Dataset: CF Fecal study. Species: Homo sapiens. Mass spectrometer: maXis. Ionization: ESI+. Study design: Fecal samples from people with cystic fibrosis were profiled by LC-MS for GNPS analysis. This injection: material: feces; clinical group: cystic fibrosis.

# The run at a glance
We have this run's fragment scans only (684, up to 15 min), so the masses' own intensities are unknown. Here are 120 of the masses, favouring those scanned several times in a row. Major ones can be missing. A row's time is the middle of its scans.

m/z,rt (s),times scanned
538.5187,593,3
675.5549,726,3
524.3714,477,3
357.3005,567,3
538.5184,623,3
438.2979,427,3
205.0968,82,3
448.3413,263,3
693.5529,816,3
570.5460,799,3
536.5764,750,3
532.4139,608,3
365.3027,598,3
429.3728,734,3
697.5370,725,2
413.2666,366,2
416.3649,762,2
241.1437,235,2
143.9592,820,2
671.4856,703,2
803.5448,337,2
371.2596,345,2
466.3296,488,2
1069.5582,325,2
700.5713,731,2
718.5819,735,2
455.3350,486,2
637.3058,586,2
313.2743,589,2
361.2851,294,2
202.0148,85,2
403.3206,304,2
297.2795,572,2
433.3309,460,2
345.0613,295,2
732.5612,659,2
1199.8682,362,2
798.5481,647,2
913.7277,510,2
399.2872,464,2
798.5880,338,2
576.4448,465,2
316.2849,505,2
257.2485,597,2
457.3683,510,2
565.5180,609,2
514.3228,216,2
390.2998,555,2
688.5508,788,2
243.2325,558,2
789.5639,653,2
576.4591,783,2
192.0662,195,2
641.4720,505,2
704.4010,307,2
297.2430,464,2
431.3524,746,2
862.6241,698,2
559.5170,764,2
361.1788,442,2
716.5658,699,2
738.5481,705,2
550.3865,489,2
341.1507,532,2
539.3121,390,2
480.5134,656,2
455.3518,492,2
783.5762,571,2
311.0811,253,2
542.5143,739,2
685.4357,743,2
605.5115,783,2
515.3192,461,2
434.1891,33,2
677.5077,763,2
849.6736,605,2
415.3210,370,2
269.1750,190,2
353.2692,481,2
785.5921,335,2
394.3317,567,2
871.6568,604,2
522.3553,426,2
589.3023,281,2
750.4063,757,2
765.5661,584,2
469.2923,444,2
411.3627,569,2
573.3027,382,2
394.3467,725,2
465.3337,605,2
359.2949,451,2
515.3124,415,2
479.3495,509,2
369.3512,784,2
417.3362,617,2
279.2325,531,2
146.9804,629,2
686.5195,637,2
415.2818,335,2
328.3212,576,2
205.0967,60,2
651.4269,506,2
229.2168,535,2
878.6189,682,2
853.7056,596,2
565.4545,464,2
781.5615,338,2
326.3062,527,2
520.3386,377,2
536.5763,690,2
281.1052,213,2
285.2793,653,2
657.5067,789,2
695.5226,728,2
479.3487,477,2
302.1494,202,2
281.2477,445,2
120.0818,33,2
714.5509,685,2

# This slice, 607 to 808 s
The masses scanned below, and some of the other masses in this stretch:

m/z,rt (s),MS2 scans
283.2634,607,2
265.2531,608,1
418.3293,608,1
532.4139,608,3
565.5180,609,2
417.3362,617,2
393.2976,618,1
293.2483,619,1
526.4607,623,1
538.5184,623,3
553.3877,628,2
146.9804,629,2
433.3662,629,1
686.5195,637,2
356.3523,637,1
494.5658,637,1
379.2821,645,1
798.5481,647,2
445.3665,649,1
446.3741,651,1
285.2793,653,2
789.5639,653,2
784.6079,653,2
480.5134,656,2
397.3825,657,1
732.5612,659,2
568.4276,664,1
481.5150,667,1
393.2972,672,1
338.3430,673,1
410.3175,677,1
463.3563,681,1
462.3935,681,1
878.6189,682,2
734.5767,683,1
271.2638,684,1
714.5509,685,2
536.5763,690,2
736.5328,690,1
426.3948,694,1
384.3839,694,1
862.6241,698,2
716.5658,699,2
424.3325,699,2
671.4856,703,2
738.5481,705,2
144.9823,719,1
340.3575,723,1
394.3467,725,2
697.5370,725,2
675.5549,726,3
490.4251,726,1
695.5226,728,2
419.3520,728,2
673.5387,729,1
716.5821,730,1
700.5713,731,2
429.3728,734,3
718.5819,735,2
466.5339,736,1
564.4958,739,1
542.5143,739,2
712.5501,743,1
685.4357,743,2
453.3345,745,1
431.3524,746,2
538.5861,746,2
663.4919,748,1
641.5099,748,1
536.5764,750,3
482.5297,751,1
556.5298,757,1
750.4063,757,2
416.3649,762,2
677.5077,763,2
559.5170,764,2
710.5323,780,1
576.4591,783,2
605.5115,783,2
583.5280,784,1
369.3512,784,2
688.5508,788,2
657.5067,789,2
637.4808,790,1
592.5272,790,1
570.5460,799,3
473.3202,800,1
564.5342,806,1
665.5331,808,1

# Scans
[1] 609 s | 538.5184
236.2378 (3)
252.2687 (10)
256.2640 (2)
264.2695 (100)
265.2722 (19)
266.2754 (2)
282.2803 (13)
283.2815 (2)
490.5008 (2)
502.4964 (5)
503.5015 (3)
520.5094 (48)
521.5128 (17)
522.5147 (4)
Lipid: Cer 18:1;O2/16:0 (C34H67NO3, [M+H]+).
Peak assignments:
252.2687: C17H34N+
264.2695: C18H34N+
282.2803: C18H36NO+
502.4964: C34H64NO+ loss of 2 H2O
520.5094: C34H66NO2+ loss of H2O

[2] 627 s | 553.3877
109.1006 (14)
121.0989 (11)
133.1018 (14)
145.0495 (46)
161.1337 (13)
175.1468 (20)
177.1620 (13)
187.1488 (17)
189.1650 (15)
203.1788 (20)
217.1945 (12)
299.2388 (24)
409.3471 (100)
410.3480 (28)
Low-mass fragments fit 133.1018 C10H13+, 109.1006 C8H13+. No formula scored well. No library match.

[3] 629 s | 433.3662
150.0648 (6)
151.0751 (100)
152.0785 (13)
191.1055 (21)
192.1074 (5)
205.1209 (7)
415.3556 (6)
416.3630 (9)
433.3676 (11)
Likely formula C28H48O3 ([M+H]+, ion C28H49O3+). Class: Prenol lipids.
Peak assignments:
151.0751: C9H11O2+
191.1055: C12H15O2+
415.3556: C28H47O2+ loss of H2O
433.3676: C28H49O3+ precursor

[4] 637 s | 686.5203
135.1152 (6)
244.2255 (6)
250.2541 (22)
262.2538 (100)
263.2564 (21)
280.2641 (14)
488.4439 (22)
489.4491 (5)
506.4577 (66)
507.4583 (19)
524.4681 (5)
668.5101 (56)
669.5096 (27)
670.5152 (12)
A weak lead: HexCer 32:2;O3, C38H71NO9, [M+H]+.
Peak assignments:
250.2541: C17H32N+
262.2538: C18H32N+
280.2641: C18H34NO+
506.4577: C32H60NO3+
524.4681: C32H62NO4+
668.5101: C38H70NO8+ loss of H2O

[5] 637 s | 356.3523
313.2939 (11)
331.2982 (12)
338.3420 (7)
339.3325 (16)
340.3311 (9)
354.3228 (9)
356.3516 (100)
Composition C22H46NO2+; not identified further.

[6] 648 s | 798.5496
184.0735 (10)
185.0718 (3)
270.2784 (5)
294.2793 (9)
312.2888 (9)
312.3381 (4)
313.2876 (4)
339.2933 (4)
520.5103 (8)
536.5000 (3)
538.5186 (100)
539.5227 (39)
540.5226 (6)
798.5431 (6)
Likely formula C40H80NO12P ([M+H]+, ion C40H81NO12P+). Class: Sphingolipids.
Peak assignments:
184.0735: C5H15NO4P+
270.2784: C17H36NO+
294.2793: C19H36NO+
312.2888: C19H38NO2+
520.5103: C34H66NO2+
538.5186: C34H68NO3+
798.5431: C40H81NO12P+ precursor

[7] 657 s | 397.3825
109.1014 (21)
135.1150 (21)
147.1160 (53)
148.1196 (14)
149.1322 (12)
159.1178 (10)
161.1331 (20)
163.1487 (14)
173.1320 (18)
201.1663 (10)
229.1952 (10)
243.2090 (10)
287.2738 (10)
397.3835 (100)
Composition C29H49+; not identified further. Class: Steroids and steroid derivatives.
Peak assignments:
109.1014: C8H13+
147.1160: C11H15+
149.1322: C11H17+
159.1178: C12H15+
161.1331: C12H17+
163.1487: C12H19+
173.1320: C13H17+
229.1952: C17H25+
287.2738: C21H35+
397.3835: C29H49+ precursor
Candidates for C29H52O2 [M+H-2H2O]+, with the chance of each:
6% CCC(CCC(C)C1CCC2C3CCC4CC(O)CCC4(C)C3CC(O)C12C)C(C)C
5% Stigmastane-3,6-diol, CCC(CCC(C)C1CCC2C3CC(O)C4CC(O)CCC4(C)C3CCC12C)C(C)C
89% something else

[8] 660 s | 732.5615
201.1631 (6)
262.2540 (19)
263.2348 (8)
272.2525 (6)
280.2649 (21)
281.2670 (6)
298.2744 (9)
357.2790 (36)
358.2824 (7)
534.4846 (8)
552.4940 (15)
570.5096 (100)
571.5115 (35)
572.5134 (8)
Likely formula C40H77NO10 ([M+H]+, ion C40H78NO10+). Class: Sphingolipids.
Peak assignments:
201.1631: C15H21+
262.2540: C18H32N+
280.2649: C18H34NO+
298.2744: C18H36NO2+
357.2790: C24H37O2+
570.5096: C34H68NO5+

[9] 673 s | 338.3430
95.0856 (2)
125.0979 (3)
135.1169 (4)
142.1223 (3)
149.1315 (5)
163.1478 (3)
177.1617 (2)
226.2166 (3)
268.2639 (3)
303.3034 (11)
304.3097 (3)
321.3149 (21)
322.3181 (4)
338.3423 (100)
Likely formula C22H43NO ([M+H]+, ion C22H44NO+).
Peak assignments:
95.0856: C7H11+
135.1169: C10H15+
142.1223: C8H16NO+
149.1315: C11H17+
163.1478: C12H19+
226.2166: C14H28NO+
268.2639: C17H34NO+ loss of C5H10
303.3034: C22H39+ loss of H2O + NH3
321.3149: C22H41O+ loss of NH3
338.3423: C22H44NO+ precursor

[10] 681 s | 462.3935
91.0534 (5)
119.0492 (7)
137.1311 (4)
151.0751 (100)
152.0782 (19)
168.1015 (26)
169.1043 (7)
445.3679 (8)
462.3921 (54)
Composition C29H52NO3+; not identified further. Class: Phenols.
Peak assignments:
91.0534: C7H7+
119.0492: C8H7O+
151.0751: C9H11O2+
168.1015: C9H14NO2+
445.3679: C29H49O3+ loss of NH3
462.3921: C29H52NO3+ precursor

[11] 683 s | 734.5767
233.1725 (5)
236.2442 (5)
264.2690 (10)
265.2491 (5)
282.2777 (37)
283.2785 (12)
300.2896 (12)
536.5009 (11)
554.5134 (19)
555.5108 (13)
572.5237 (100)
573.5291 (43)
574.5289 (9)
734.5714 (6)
Likely formula C40H79NO10 ([M+H]+, ion C40H80NO10+). Class: Sphingolipids.
Peak assignments:
264.2690: C18H34N+
282.2777: C18H36NO+
300.2896: C18H38NO2+
536.5009: C34H66NO3+
554.5134: C34H68NO4+
555.5108: C38H67O2+
572.5237: C34H70NO5+
734.5714: C40H80NO10+ precursor

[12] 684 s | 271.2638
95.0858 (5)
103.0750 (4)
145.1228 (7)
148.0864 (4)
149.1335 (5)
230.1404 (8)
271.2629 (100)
Likely formula C17H34O2 ([M+H]+, ion C17H35O2+).
Peak assignments:
95.0858: C7H11+
103.0750: C5H11O2+
145.1228: C8H17O2+
149.1335: C11H17+
271.2629: C17H35O2+ precursor
Candidates for C17H34O2 [M+H]+, with the chance of each:
28% Nonyl octanoate, CCCCCCCCCOC(=O)CCCCCCC
6% Methyl hexadecanoate, CCCCCCCCCCCCCCCC(=O)OC
5% 7-Methyloctyl octanoate, CCCCCCCC(=O)OCCCCCCC(C)C
61% something else

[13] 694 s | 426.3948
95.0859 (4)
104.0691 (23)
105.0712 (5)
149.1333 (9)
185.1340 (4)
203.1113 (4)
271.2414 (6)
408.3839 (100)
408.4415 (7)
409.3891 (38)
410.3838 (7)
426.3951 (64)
Composition C26H52NO3+; not identified further.
Peak assignments:
149.1333: C11H17+
408.3839: C26H50NO2+ loss of H2O
426.3951: C26H52NO3+ precursor

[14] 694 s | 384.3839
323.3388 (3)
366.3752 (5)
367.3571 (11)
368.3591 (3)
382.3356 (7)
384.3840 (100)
Likely formula C24H49NO2 ([M+H]+, ion C24H50NO2+).
Peak assignments:
366.3752: C24H48NO+ loss of H2O
367.3571: C24H47O2+ loss of NH3
384.3840: C24H50NO2+ precursor
Candidates for C24H49NO2 [M+H]+, with the chance of each:
36% NAE 22:0, CCCCCCCCCCCCCCCCCCCCCC(=O)NCCO
64% something else

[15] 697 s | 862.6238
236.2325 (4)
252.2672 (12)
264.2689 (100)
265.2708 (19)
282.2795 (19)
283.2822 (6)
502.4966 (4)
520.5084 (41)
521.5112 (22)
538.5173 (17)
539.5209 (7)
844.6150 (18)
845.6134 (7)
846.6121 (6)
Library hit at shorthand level: Hex2Cer 18:1;O2/16:0 | C46H87NO13 | [M+H]+.
Peak assignments:
252.2672: C17H34N+
264.2689: C18H34N+
282.2795: C18H36NO+
502.4966: C34H64NO+
520.5084: C34H66NO2+
538.5173: C34H68NO3+
844.6150: C46H86NO12+ loss of H2O

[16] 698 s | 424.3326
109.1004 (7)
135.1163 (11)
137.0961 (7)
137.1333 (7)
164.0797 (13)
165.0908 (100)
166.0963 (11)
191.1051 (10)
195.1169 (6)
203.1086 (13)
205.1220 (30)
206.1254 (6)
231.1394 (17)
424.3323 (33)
Low-mass fragments fit 137.1333 C10H17+, 135.1163 C10H15+, 109.1004 C8H13+. No formula scored well. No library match.

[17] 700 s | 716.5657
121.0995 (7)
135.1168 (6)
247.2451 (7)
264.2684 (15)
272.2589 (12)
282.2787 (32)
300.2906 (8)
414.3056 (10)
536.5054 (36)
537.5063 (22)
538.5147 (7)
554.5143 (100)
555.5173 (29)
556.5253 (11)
Lipid HexCer 34:0;O4 (C40H79NO10, [M+H-H2O]+); chains and positions are not fixed.
Peak assignments:
135.1168: C10H15+
264.2684: C18H34N+
272.2589: C16H34NO2+
282.2787: C18H36NO+
300.2906: C18H38NO2+
536.5054: C34H66NO3+
537.5063: C38H65O+
554.5143: C34H68NO4+

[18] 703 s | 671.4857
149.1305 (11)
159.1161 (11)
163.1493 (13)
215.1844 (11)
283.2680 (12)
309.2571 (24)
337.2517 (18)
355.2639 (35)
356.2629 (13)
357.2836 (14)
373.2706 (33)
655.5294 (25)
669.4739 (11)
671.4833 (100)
Low-mass fragments fit 159.1161 C12H15+. No formula scored well. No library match.

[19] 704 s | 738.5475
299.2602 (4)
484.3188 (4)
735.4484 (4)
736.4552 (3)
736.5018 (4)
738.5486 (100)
Ion formula probably C40H77NNaO9+. This scan alone may not settle the call.

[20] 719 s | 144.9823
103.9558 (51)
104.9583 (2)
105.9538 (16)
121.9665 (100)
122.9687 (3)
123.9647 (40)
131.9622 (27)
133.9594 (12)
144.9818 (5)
Likely inorganic or metal-containing ion.

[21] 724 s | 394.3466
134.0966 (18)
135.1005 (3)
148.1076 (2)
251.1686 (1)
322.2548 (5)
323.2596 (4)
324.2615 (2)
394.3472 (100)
Likely DODPA, CC(C)(C)CC(C)(C)c1ccc(Nc2ccc(C(C)(C)CC(C)(C)C)cc2)cc1 (C28H43N, [M+H]+). Class: Benzene and substituted derivatives.
Peak assignments:
134.0966: C9H12N+
322.2548: C23H32N+ from *C(C)(C)c1ccc(Nc2ccc(C(C)(C)CC(C)(C)C)cc2)cc1
323.2596: C23H33N+•
394.3472: C28H44N+ precursor
Candidates for C28H43N [M+H]+, with the chance of each:
71% DODPA, CC(C)(C)CC(C)(C)c1ccc(Nc2ccc(C(C)(C)CC(C)(C)C)cc2)cc1
12% CCCCCC(C)(C)c1ccc(Nc2ccc(C(C)(C)CCCCC)cc2)cc1
4% CCC(C)(C)C(C)(C)c1ccc(Nc2ccc(C(C)(C)C(C)(C)CC)cc2)cc1
13% something else

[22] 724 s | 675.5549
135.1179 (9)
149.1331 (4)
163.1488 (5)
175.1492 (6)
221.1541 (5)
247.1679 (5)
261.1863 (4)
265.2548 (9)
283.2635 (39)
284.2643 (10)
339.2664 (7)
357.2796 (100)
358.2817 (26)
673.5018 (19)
Likely formula C42H74O6 ([M+H]+, ion C42H75O6+).
Peak assignments:
149.1331: C11H17+
163.1488: C12H19+
175.1492: C13H19+
221.1541: C14H21O2+
247.1679: C16H23O2+
261.1863: C17H25O2+
283.2635: C18H35O2+
339.2664: C24H35O+
357.2796: C24H37O2+
Candidates for C42H74O6 [M+H]+, with the chance of each:
8% CCCCCCC(O)CCCCCCCCCCC(=O)OC1CCC2(C)C(CCC3C2CC(O)C2(C)C(C(C)CCC(=O)O)CCC32)C1 (in silico)
6% CCCCCCC(O)CCCCCCCCCCC(=O)OC1CCC2(C)C(C1)CC(O)C1C2CCC2(C)C(C(C)CCC(=O)O)CCC12 (in silico)
86% something else

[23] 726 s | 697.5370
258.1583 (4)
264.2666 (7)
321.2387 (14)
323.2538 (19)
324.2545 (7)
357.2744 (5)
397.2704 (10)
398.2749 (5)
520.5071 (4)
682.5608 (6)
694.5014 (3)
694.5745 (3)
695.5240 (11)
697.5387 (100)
Elutes with scan 22, and together they fit one molecule, C42H74O6, as [M+H]+ there and [M+Na]+ here. So this ion is probably C42H74NaO6+.
Peak assignments:
258.1583: C15H23NaO2+•
321.2387: C18H34NaO3+
323.2538: C18H36NaO3+
357.2744: C22H38NaO2+
397.2704: C24H38NaO3+
697.5387: C42H74NaO6+ precursor
Candidates for C42H74O6 [M+Na]+, with the chance of each:
14% CCCCCCC(O)CCCCCCCCCCC(=O)OC1CCC2(C)C(CCC3C2CC(O)C2(C)C(C(C)CCC(=O)O)CCC32)C1 (in silico)
4% CCCCCCC(O)CCCCCCCCCCC(=O)OC1CCC2(C)C(C1)CC(O)C1C2CCC2(C)C(C(C)CCC(=O)O)CCC12 (in silico)
82% something else

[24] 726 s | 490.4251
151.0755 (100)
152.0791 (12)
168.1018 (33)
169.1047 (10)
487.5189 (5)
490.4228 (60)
Likely formula C31H55NO3 ([M+H]+, ion C31H56NO3+).
Peak assignments:
151.0755: C9H11O2+
168.1018: C9H14NO2+
490.4228: C31H56NO3+ precursor
Candidates for C31H55NO3 [M+H]+, with the chance of each:
10% CCCCCCCCCCCCCCCCCCCCCC(=O)NCCc1ccc(O)c(OC)c1 (in silico)
3% CCCCCCCCCCCCCCCCCCCCCC(=O)NCCc1ccc(OC)c(O)c1 (in silico)
87% something else

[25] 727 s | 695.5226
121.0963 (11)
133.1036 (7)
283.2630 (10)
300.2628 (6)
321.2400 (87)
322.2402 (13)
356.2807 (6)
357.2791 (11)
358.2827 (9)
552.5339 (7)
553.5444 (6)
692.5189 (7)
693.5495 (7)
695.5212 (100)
[M+Na]+ of C42H72O6; a weak lead is CCCCCCCCC=CCCCCCCCC(=O)OC1CCC2(C)C(C1)CC(O)C1C2CC(O)C2(C)C(C(C)CCC(=O)O)CCC12 or something close to it. Another ion of the same compound would help confirm this.
Peak assignments:
283.2630: C18H35O2+
321.2400: C18H34NaO3+
357.2791: C24H37O2+
695.5212: C42H72NaO6+ precursor

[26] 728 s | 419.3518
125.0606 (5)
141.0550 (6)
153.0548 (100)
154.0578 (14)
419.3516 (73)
Likely formula C27H46O3 ([M+H]+, ion C27H47O3+).
Peak assignments:
125.0606: C7H9O2+
141.0550: C7H9O3+
153.0548: C8H9O3+
419.3516: C27H47O3+ precursor
Candidates for C27H46O3 [M+H]+, with the chance of each:
8% CCCCCCCCCCCCCCCCCCCCC1=CC(=O)C=C(OC)C1=O (in silico)
4% COc1c(O)cc(O)cc1CCC(C)CCCC(C)CCCC(C)CCC=C(C)C
88% something else

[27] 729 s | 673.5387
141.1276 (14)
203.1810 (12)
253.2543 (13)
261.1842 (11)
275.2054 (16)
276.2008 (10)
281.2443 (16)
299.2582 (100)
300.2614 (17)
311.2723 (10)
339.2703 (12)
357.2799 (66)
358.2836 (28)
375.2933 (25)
Comes out with scan 25, and together they fit one molecule, C42H72O6, as [M+Na]+ there and [M+H]+ here. So this ion is probably C42H73O6+.
Peak assignments:
141.1276: C9H17O+
261.1842: C17H25O2+
299.2582: C18H35O3+
311.2723: C23H35+
339.2703: C24H35O+
357.2799: C24H37O2+

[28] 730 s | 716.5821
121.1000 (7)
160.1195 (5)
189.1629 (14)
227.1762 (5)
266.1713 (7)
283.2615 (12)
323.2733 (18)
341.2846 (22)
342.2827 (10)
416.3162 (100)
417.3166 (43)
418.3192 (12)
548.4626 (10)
Likely formula C44H77NO6 ([M+H]+, ion C44H78NO6+).
Peak assignments:
189.1629: C14H21+
283.2615: C18H35O2+
323.2733: C24H35+
341.2846: C24H37O+
416.3162: C26H42NO3+
Candidates for C44H77NO6 [M+H]+, with the chance of each:
17% CCCCCCC(O)CCCCCCCCCCC(=O)OC1CCC2(C)C(CCC3C2CCC2(C)C(C(C)CCC(=O)NCC(=O)O)CCC32)C1 (in silico)
83% something else

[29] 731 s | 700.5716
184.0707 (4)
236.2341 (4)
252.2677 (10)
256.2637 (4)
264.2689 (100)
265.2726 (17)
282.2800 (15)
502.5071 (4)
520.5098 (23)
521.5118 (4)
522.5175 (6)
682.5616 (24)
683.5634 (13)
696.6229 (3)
HexCer 18:1;O2/16:0, C40H77NO8, [M+H]+; hexosylceramide by its class-specific fragments.
Peak assignments:
252.2677: C17H34N+
264.2689: C18H34N+
282.2800: C18H36NO+
520.5098: C34H66NO2+
682.5616: C40H76NO7+ loss of H2O

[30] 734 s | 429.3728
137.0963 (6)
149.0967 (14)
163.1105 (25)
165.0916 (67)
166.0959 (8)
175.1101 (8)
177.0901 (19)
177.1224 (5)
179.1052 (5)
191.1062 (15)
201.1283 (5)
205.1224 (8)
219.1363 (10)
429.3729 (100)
Likely formula C29H48O2 ([M+H]+, ion C29H49O2+).
Peak assignments:
137.0963: C9H13O+
149.0967: C10H13O+
165.0916: C10H13O2+
177.0901: C11H13O2+
191.1062: C12H15O2+
201.1283: C14H17O+
205.1224: C13H17O2+
429.3729: C29H49O2+ precursor

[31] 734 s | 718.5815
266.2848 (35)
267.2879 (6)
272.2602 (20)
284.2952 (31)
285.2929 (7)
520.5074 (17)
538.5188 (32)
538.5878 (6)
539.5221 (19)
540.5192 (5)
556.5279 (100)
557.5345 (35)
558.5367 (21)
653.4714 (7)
A weak lead: HexCer 34:0;O3, C40H79NO9, [M+H]+.
Peak assignments:
266.2848: C18H36N+
284.2952: C18H38NO+
520.5074: C34H66NO2+
538.5188: C34H68NO3+
539.5221: C38H67O+
556.5279: C34H70NO4+
558.5367: C38H70O2+•

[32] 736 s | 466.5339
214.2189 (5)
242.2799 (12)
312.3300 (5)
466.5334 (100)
Ion formula probably C32H68N+.

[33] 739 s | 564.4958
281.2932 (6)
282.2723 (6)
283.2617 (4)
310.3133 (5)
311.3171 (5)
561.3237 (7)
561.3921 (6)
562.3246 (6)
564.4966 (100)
Composition C33H67NNaO4+; not identified further. Another ion of the same compound would help confirm this.

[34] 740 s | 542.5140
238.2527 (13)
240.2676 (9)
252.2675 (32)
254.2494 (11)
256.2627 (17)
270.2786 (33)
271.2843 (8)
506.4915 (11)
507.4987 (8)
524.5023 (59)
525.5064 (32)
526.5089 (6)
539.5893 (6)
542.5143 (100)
Likely formula C33H67NO4 ([M+H]+, ion C33H68NO4+).
Peak assignments:
238.2527: C16H32N+
240.2676: C16H34N+
252.2675: C17H34N+
254.2494: C16H32NO+
256.2627: C16H34NO+
270.2786: C17H36NO+
506.4915: C33H64NO2+ loss of 2 H2O
524.5023: C33H66NO3+ loss of H2O
542.5143: C33H68NO4+ precursor

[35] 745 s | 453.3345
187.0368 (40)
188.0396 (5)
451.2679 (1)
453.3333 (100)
Composition C28H46NaO3+; not identified further. Another ion of the same compound would help confirm this.
Peak assignments:
187.0368: C9H8NaO3+
453.3333: C28H46NaO3+ precursor

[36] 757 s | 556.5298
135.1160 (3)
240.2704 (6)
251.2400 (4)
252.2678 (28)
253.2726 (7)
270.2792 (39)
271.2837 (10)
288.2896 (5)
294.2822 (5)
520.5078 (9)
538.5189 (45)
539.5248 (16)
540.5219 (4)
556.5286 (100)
Likely formula C34H69NO4 ([M+H]+, ion C34H70NO4+).
Peak assignments:
135.1160: C10H15+
252.2678: C17H34N+
270.2792: C17H36NO+
288.2896: C17H38NO2+
520.5078: C34H66NO2+ loss of 2 H2O
538.5189: C34H68NO3+ loss of H2O
556.5286: C34H70NO4+ precursor

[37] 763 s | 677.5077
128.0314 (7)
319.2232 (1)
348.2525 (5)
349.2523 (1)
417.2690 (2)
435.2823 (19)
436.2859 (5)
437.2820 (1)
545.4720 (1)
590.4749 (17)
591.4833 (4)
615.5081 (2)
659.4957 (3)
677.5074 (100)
Likely formula C37H70N2O7 ([M+Na]+, ion C37H70N2NaO7+). Class: Carboxylic acids and derivatives.
Peak assignments:
128.0314: C3H7NNaO3+
435.2823: C22H40N2NaO5+
615.5081: C36H68N2NaO4+ loss of CH2O3
659.4957: C37H68N2NaO6+ loss of H2O
677.5074: C37H70N2NaO7+ precursor
Candidates for C37H70N2O7 [M+Na]+, with the chance of each:
48% CC(C)CCCCCCCCCCCC(=O)OC(CCCCCCCCCCCC(C)C)CC(=O)NCC(=O)NC(CO)C(=O)O
7% NAGlySer 15:0/17:0, CCCCCCCCCCCCCCC(=O)OC(CCCCCCCC)CCCCCCCC(=O)NCC(=O)NC(CO)C(=O)O
5% CCCC(C)CCCCCCCCCC(CC(=O)NCC(=O)NC(CO)C(=O)O)OC(=O)CCCCCCCCCCCC(C)C
40% something else

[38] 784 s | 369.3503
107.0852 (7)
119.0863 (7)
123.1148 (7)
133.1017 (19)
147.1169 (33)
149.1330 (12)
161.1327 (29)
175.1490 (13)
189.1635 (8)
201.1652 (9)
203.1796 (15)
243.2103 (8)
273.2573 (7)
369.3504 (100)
Composition C27H45+; not identified further. Class: Steroids and steroid derivatives.
Peak assignments:
107.0852: C8H11+
119.0863: C9H11+
133.1017: C10H13+
147.1169: C11H15+
149.1330: C11H17+
161.1327: C12H17+
175.1490: C13H19+
189.1635: C14H21+
203.1796: C15H23+
243.2103: C18H27+
273.2573: C20H33+ loss of C7H12
369.3504: C27H45+ precursor

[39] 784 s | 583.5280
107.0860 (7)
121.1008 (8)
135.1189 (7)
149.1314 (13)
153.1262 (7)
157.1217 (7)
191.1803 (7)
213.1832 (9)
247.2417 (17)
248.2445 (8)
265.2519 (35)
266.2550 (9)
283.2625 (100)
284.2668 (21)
Likely formula C36H70O5 ([M+H]+, ion C36H71O5+).
Peak assignments:
107.0860: C8H11+
121.1008: C9H13+
157.1217: C9H17O2+
191.1803: C14H23+
247.2417: C18H31+
265.2519: C18H33O+
283.2625: C18H35O2+
Candidates for C36H70O5 [M+H]+, with the chance of each:
13% 12-(12-hydroxyoctadecanoyloxy)octadecanoic acid, CCCCCCC(O)CCCCCCCCCCC(=O)OC(CCCCCC)CCCCCCCCCCC(=O)O
6% 12-(7-hydroxyoctadecanoyloxy)octadecanoic acid, CCCCCCCCCCCC(O)CCCCCC(=O)OC(CCCCCC)CCCCCCCCCCC(=O)O
81% something else

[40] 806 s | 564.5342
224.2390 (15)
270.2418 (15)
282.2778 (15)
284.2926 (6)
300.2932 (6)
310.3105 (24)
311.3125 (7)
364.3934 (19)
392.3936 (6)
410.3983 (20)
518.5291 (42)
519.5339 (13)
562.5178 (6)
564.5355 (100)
Ion formula probably C36H70NO3+.
Peak assignments:
270.2418: C16H32NO2+
282.2778: C18H36NO+
310.3105: C20H40NO+
364.3934: C25H50N+
410.3983: C26H52NO2+
518.5291: C35H68NO+ loss of CH2O2
564.5355: C36H70NO3+ precursor

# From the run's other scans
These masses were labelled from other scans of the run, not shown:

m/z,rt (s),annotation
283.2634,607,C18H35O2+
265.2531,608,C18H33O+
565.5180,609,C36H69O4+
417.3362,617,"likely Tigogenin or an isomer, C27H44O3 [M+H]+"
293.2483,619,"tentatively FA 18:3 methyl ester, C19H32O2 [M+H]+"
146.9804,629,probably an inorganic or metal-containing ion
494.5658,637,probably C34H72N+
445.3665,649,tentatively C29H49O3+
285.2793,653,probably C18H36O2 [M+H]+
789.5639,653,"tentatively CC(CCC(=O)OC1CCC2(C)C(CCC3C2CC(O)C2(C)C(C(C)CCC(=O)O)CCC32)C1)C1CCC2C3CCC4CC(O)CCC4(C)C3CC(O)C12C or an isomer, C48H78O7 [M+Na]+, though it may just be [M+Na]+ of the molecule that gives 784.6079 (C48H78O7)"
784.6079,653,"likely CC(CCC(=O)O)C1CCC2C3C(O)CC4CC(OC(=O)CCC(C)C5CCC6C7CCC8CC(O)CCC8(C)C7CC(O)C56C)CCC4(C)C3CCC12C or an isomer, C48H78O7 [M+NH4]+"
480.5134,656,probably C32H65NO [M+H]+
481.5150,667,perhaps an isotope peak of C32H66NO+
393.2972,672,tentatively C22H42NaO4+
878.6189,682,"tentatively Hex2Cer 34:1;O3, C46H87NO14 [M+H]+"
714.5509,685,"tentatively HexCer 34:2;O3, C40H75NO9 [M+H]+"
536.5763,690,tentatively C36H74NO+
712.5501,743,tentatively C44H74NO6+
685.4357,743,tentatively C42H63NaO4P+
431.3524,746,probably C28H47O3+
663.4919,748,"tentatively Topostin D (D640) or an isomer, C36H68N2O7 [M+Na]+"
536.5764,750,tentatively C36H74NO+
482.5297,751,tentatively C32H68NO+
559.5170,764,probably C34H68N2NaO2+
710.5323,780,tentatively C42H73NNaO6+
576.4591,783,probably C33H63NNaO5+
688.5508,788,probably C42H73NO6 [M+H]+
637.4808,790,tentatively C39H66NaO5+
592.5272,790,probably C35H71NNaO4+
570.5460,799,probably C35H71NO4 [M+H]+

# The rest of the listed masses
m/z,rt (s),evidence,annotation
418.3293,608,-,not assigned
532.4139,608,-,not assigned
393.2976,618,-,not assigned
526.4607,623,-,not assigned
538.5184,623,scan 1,"Cer 18:1;O2/16:0, C34H67NO3 [M+H]+"
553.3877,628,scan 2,not assigned
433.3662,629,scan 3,probably C28H48O3 [M+H]+
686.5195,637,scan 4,"tentatively HexCer 32:2;O3, C38H71NO9 [M+H]+"
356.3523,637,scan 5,probably C22H46NO2+
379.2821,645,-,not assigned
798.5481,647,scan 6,probably C40H80NO12P [M+H]+
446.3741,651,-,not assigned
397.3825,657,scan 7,C29H49+
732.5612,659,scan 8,probably C40H77NO10 [M+H]+
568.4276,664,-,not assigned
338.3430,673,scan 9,probably C22H43NO [M+H]+
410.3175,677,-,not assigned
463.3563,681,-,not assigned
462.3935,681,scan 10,C29H52NO3+
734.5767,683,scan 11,probably C40H79NO10 [M+H]+
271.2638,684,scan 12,probably C17H34O2 [M+H]+
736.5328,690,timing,probably [M+Na]+ of the molecule that gives 714.5509 (tentatively HexCer 34:2;O3)
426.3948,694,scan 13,C26H52NO3+
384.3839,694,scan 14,probably C24H49NO2 [M+H]+
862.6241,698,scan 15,"putatively Hex2Cer 18:1;O2/16:0, C46H87NO13 [M+H]+"
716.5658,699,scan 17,"HexCer 34:0;O4, C40H79NO10 [M+H-H2O]+"
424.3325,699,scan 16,not assigned
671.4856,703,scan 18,not assigned
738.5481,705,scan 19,tentatively C40H77NNaO9+
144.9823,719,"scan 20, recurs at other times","probably an inorganic or metal-containing ion (perhaps background, or a peak's tail)"
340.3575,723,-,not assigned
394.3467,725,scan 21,"likely DODPA, C28H43N [M+H]+, usually a lab contaminant"
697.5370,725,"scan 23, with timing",probably [M+Na]+ of the molecule that gives 675.5549 (C42H74O6)
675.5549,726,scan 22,probably C42H74O6 [M+H]+
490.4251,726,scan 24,probably C31H55NO3 [M+H]+
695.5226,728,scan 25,"tentatively CCCCCCCCC=CCCCCCCCC(=O)OC1CCC2(C)C(C1)CC(O)C1C2CC(O)C2(C)C(C(C)CCC(=O)O)CCC12 or an isomer, C42H72O6 [M+Na]+"
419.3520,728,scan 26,probably C27H46O3 [M+H]+
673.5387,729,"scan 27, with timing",probably [M+H]+ of the molecule that gives 695.5226 (C42H72O6)
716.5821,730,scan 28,probably C44H77NO6 [M+H]+
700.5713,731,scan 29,"HexCer 18:1;O2/16:0, C40H77NO8 [M+H]+"
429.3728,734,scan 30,probably C29H48O2 [M+H]+
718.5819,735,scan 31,"tentatively HexCer 34:0;O3, C40H79NO9 [M+H]+"
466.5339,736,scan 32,tentatively C32H68N+
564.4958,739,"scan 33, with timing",probably [M+Na]+ of the molecule that gives 542.5143 (C33H67NO4)
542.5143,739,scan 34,probably C33H67NO4 [M+H]+
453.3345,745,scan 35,probably C28H46NaO3+
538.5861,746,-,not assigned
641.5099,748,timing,probably [M+H]+ of the molecule that gives 663.4919 (tentatively Topostin D (D640) or an isomer)
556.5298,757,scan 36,probably C34H69NO4 [M+H]+
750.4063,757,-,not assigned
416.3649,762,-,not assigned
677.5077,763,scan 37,probably C37H70N2O7 [M+Na]+
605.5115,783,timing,probably [M+Na]+ of the molecule that gives 583.5280 (C36H70O5)
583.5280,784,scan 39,probably C36H70O5 [M+H]+
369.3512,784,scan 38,C27H45+
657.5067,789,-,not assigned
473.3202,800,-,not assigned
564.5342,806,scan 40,tentatively C36H70NO3+
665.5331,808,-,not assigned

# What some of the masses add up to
- At 685 s, 2 masses probably come from one molecule, tentatively HexCer 34:2;O3 (C40H75NO9): 714.5509 [M+H]+ and 736.5328 [M+Na]+.
- At 726 s, 2 masses probably come from one molecule, C42H74O6: 675.5549 [M+H]+ and 697.5370 [M+Na]+.
- At 728 s, 2 masses probably come from one molecule, tentatively CCCCCCCCC=CCCCCCCCC(=O)OC1CCC2(C)C(C1)CC(O)C1C2CC(O)C2(C)C(C(C)CCC(=O)O)CCC12 or an isomer (C42H72O6): 695.5226 [M+Na]+ and 673.5387 [M+H]+.
- At 739 s, 2 masses probably come from one molecule, C33H67NO4: 542.5143 [M+H]+ and 564.4958 [M+Na]+.
- At 748 s, 2 masses probably come from one molecule, tentatively Topostin D (D640) or an isomer (C36H68N2O7): 663.4919 [M+Na]+ and 641.5099 [M+H]+.
- At 784 s, 2 masses probably come from one molecule, C36H70O5: 583.5280 [M+H]+ and 605.5115 [M+Na]+.